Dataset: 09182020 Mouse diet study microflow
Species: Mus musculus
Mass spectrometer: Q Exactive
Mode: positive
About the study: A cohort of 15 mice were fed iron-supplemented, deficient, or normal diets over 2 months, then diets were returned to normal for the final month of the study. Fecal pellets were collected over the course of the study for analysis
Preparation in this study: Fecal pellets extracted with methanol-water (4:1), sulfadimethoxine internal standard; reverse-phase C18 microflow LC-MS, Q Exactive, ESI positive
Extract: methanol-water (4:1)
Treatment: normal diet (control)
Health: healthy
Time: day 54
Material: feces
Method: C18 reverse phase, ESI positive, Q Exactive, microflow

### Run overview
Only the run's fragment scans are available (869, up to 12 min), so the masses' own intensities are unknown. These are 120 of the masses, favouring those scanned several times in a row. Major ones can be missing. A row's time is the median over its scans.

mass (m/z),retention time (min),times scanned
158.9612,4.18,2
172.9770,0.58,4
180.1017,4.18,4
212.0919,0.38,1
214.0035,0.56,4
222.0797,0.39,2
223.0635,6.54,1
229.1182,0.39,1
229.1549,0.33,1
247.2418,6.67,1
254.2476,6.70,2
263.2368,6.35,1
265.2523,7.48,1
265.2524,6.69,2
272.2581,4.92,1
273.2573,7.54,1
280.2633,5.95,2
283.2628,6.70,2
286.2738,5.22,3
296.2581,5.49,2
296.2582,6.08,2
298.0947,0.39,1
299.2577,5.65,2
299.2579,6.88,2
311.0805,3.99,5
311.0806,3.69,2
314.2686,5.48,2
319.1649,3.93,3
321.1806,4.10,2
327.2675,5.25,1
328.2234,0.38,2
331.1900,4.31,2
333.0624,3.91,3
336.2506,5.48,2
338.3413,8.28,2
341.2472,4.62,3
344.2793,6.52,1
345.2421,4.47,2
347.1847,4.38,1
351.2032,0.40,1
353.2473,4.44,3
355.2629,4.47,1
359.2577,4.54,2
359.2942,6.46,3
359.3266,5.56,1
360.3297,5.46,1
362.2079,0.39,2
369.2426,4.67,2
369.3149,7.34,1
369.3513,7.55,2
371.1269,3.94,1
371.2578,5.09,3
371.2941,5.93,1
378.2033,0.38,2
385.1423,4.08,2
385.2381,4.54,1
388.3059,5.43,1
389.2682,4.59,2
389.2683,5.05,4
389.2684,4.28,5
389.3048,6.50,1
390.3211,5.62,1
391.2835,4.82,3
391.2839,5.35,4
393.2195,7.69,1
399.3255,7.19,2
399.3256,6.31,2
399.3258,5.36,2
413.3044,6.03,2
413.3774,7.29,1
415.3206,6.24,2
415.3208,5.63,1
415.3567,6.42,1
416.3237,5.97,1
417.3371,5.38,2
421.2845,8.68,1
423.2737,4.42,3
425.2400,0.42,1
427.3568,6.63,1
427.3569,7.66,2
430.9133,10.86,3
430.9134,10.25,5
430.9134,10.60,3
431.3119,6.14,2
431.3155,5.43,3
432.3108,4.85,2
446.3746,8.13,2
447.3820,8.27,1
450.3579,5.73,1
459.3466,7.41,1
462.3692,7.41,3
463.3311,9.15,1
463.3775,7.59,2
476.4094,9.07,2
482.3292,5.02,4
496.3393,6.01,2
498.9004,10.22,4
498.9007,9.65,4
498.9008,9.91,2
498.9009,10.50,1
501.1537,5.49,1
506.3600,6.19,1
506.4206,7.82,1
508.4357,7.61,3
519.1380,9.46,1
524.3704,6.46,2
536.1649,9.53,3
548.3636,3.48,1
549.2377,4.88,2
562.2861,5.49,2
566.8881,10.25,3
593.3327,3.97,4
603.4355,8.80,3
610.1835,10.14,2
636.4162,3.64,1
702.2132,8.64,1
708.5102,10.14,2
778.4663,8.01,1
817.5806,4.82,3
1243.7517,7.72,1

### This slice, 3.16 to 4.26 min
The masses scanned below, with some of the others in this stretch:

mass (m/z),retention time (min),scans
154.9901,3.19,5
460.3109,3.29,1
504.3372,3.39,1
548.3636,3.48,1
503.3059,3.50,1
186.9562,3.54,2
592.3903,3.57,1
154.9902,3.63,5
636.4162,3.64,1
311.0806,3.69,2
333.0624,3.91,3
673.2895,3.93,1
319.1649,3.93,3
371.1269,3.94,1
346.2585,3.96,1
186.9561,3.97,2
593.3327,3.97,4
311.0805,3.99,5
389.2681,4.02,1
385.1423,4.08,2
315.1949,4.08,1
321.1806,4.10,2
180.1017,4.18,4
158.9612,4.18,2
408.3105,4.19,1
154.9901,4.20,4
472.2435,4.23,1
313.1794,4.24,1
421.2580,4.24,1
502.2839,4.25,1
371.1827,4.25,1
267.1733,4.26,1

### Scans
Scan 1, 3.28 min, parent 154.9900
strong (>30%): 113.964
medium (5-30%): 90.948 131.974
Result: Reads as iron adduct ion (FeC4H7N2O+). Confidence 0.86.

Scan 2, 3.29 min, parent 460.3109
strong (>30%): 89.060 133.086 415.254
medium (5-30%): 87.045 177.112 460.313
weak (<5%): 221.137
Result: Tentatively PEG-10EO, CCOCCOCCOCCOCCOCCOCCOCCOCCOCCO (C20H42O10, [M+NH4]+). Confidence 0.54.
Peaks: 87.045: C4H7O2+; 89.060: C4H9O2+; 133.086: C6H13O3+; 177.112: C8H17O4+; 415.254: C18H39O10+ (loss of C2H7N); 460.313: C20H46NO10+ (precursor)
Candidates for C20H42O10 [M+NH4]+, with the chance of each: PEG-10EO, CCOCCOCCOCCOCCOCCOCCOCCOCCOCCO: 0.54; something else: 0.46

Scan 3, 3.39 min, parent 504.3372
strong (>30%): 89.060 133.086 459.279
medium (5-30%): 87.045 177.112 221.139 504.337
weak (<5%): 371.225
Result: Tentatively CCOCCOCCOCCOCCOCCOCCOCCOCCOCCOCCO (C22H46O11, [M+NH4]+). Confidence 0.64. Likely class: Organooxygen compounds.
Peaks: 87.045: C4H7O2+; 89.060: C4H9O2+; 133.086: C6H13O3+; 177.112: C8H17O4+; 221.139: C10H21O5+; 459.279: C20H43O11+ (loss of C2H7N); 504.337: C22H50NO11+ (precursor)
Candidates for C22H46O11 [M+NH4]+, with the chance of each: CCOCCOCCOCCOCCOCCOCCOCCOCCOCCOCCO: 0.64; OCCOCCOCCOCCOCCCCOCCOCCOCCOCCOCCO: 0.03; something else: 0.33

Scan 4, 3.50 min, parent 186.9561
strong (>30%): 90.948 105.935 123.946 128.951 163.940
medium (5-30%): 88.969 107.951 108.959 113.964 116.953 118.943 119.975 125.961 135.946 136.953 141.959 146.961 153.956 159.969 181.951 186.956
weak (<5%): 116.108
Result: Reads as inorganic or metal-containing ion. Confidence 0.80.

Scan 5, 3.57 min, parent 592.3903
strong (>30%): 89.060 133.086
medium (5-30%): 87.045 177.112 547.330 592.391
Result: C26H58NO13+; most likely C26H54O13 as [M+NH4]+. No structure assigned. Confidence 0.77. Likely class: Organooxygen compounds.
Peaks: 87.045: C4H7O2+; 89.060: C4H9O2+; 133.086: C6H13O3+; 177.112: C8H17O4+; 592.391: C26H58NO13+ (precursor)
Candidates for C26H54O13 [M+NH4]+, with the chance of each: CCOCCOCCOCCOCCOCCOCCOCCOCCOCCOCCOCCOCCO: 0.43; OCCOCCOCCOCCOCCOCCCCOCCOCCOCCOCCOCCOCCO: 0.05; something else: 0.52

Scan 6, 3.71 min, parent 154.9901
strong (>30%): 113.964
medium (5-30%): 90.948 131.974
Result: Reads as inorganic or metal-containing ion. Confidence 0.80.

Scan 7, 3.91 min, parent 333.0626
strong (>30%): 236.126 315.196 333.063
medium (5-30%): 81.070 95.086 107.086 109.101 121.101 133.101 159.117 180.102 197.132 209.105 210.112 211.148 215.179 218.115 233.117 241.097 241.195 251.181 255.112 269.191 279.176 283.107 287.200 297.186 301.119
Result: Composition C12H14N4NaO4S+; not identified further. This ion alone may not settle the call. Some main peaks are unassigned, so the spectrum may be mixed.

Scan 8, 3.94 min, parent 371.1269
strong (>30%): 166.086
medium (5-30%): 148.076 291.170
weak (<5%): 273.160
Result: Candidate ion formulas, none certain: C16H23N2O6S+ 0.73; C19H20ClN4O2+ 0.18. The first would be C16H22N2O6S as [M+H]+. Under C16H23N2O6S+: assigned ions: 291.170 C16H23N2O3+, 273.160 C16H21N2O2+, 166.086 C9H12NO2+, 148.076 C9H10NO+. Precursor loses SO3 to 291.170.

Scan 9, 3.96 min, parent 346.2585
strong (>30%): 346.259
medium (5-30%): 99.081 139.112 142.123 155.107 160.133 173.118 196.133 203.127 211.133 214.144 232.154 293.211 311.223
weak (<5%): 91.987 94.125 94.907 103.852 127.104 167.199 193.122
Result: C18H36NO5+; most likely C18H35NO5 as [M+H]+. No structure assigned. Confidence 0.85.
Peaks: 99.081: C6H11O+; 139.112: C9H15O+; 142.123: C8H16NO+; 155.107: C9H15O2+; 160.133: C8H18NO2+; 173.118: C9H17O3+; 214.144: C11H20NO3+; 232.154: C11H22NO4+; 293.211: C18H29O3+ (loss of 2 H2O + NH3); 346.259: C18H36NO5+ (precursor)

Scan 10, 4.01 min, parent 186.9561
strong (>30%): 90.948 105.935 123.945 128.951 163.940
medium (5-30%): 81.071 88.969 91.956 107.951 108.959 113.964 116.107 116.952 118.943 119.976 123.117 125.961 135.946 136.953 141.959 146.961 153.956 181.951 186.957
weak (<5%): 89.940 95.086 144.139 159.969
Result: Reads as inorganic or metal-containing ion. Confidence 0.80.

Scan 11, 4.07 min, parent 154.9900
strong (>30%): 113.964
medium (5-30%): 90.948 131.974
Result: Reads as inorganic or metal-containing ion. Confidence 0.80.

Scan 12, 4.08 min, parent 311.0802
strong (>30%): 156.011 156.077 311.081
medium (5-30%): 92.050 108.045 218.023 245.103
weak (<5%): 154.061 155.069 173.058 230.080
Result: Level 2: Sulfadimethoxine | C12H14N4O4S | [M+H]+ | COc1cc(NS(=O)(=O)c2ccc(N)cc2)nc(OC)n1 A positional isomer or stereoisomer could give the same spectrum.
Peaks: 92.050: C6H6N+ (*c1ccc(N)cc1); 108.045: C6H6NO+; 154.061: C6H8N3O2+ (*Nc1cc(OC)nc(OC)n1); 156.011: C6H6NO2S+ (*S(=O)(=O)c1ccc(N)cc1); 156.077: C6H10N3O2+ (*Nc1cc(OC)nc(OC)n1); 218.023: C6H8N3O4S+ (*S(=O)(=O)Nc1cc(OC)nc(OC)n1); 245.103: C12H13N4O2+ (loss of H2O2S); 311.081: C12H15N4O4S+ (precursor)

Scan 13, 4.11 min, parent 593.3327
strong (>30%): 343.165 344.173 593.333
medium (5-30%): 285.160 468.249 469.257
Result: C33H45N4O6+; most likely C33H44N4O6 as [M+H]+. No structure assigned. Confidence 0.74. Likely class: Tetrapyrroles and derivatives.
Peaks: 285.160: C17H21N2O2+; 343.165: C19H23N2O4+; 344.173: C19H24N2O4+•; 468.249: C26H34N3O5+; 593.333: C33H45N4O6+ (precursor)
Candidates for C33H44N4O6 [M+H]+, with the chance of each: CCC1=C(C)C(Cc2[nH]c(C=C3N=C(CC4NC(=O)C(C)C4CC)C(C)=C3CCC(=O)O)c(CCC(=O)O)c2C)NC1=O (in silico): 0.16; something else: 0.84

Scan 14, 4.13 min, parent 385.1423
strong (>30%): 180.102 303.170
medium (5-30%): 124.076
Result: Candidate ion formulas, none certain: C17H25N2O6S+ 0.65. The first would be C17H24N2O6S as [M+H]+. Under C17H25N2O6S+: fragment formulas: 303.170 C17H23N2O3+, 180.102 C10H14NO2+, 124.076 C7H10NO+.

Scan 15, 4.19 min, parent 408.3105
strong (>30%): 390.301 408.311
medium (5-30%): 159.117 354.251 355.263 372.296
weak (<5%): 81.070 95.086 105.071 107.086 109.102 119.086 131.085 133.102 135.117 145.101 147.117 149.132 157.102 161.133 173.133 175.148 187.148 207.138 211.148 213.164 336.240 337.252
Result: C24H42NO4+; most likely C24H41NO4 as [M+H]+. No structure assigned. Confidence 0.79. Likely class: Steroids and steroid derivatives.
Peaks: 81.070: C6H9+; 95.086: C7H11+; 105.071: C8H9+; 107.086: C8H11+; 109.102: C8H13+; 119.086: C9H11+; 131.085: C10H11+; 133.102: C10H13+; 135.117: C10H15+; 145.101: C11H13+; 147.117: C11H15+; 149.132: C11H17+; 157.102: C12H13+; 159.117: C12H15+; 161.133: C12H17+; 173.133: C13H17+; 175.148: C13H19+; 187.148: C14H19+; 207.138: C13H19O2+; 211.148: C16H19+; 213.164: C16H21+; 337.252: C24H33O+; 355.263: C24H35O2+ (loss of 2 H2O + NH3); 390.301: C24H40NO3+ (loss of H2O); 408.311: C24H42NO4+ (precursor)
Candidates for C24H41NO4 [M+H]+, with the chance of each: CC(CCC(=O)O)C1CCC2C3CC(N)C4(O)CC(O)CCC4(C)C3CCC12C: 0.19; CC(CCC(=O)O)C1CCC2C3C(N)C(O)C4CC(O)CCC4(C)C3CCC12C (in silico): 0.07; CC(CCC(=O)O)C1CCC2C3C(O)CC4CC(O)CCC4(C)C3(N)CCC12C: 0.04; something else: 0.70

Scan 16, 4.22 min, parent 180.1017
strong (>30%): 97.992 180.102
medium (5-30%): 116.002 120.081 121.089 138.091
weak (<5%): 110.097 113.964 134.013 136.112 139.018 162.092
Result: Ion formula probably C10H14NO2+.

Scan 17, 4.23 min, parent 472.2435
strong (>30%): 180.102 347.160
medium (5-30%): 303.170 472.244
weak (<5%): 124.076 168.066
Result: Candidate ion formulas, none certain: C25H34N3O6+ 0.52. The first would be C25H33N3O6 as [M+H]+. Under C25H34N3O6+: assigned ions: 347.160 C18H23N2O5+, 303.170 C17H23N2O3+, 180.102 C10H14NO2+, 168.066 C8H10NO3+, 124.076 C7H10NO+.

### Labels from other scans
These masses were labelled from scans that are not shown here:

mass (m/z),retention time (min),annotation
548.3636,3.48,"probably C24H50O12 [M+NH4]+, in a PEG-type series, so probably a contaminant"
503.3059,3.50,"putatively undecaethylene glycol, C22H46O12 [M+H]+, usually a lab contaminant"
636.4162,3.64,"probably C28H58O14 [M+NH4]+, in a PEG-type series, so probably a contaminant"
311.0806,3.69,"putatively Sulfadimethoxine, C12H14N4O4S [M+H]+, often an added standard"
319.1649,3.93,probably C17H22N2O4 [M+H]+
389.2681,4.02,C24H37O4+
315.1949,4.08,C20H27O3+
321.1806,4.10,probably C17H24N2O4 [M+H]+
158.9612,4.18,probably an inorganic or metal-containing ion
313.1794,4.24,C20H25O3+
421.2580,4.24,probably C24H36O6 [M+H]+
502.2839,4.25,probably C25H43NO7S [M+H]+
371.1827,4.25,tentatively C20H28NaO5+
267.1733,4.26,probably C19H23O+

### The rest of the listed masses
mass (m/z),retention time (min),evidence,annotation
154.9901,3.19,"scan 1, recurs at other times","probably an iron adduct ion (perhaps background, or a peak's tail)"
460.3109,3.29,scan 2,"tentatively PEG-10EO, C20H42O10 [M+NH4]+, usually a lab contaminant"
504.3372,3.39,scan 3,"tentatively CCOCCOCCOCCOCCOCCOCCOCCOCCOCCOCCO, C22H46O11 [M+NH4]+, usually a lab contaminant"
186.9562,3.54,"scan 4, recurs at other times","probably an inorganic or metal-containing ion (perhaps background, or a peak's tail)"
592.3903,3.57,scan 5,"probably C26H54O13 [M+NH4]+, in a PEG-type series, so probably a contaminant"
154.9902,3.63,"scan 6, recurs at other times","probably an inorganic or metal-containing ion (perhaps background, or a peak's tail)"
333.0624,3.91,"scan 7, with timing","probably [M+Na]+ of the molecule that gives 311.0805 (putatively Sulfadimethoxine), often an added standard"
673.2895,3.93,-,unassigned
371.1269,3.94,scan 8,unassigned
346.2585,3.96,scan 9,probably C18H35NO5 [M+H]+
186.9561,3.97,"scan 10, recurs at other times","probably an inorganic or metal-containing ion (perhaps background, or a peak's tail)"
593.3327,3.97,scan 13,probably C33H44N4O6 [M+H]+
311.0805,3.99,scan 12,"putatively Sulfadimethoxine, C12H14N4O4S [M+H]+, often an added standard"
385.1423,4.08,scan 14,unassigned
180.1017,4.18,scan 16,tentatively C10H14NO2+
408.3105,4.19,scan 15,probably C24H41NO4 [M+H]+
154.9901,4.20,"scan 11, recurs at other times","probably an inorganic or metal-containing ion (perhaps background, or a peak's tail)"
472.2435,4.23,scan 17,unassigned

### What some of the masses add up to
- At 3.99 min, 2 masses probably come from one molecule, putatively Sulfadimethoxine (C12H14N4O4S), often an added standard: 311.0805 [M+H]+ and 333.0624 [M+Na]+.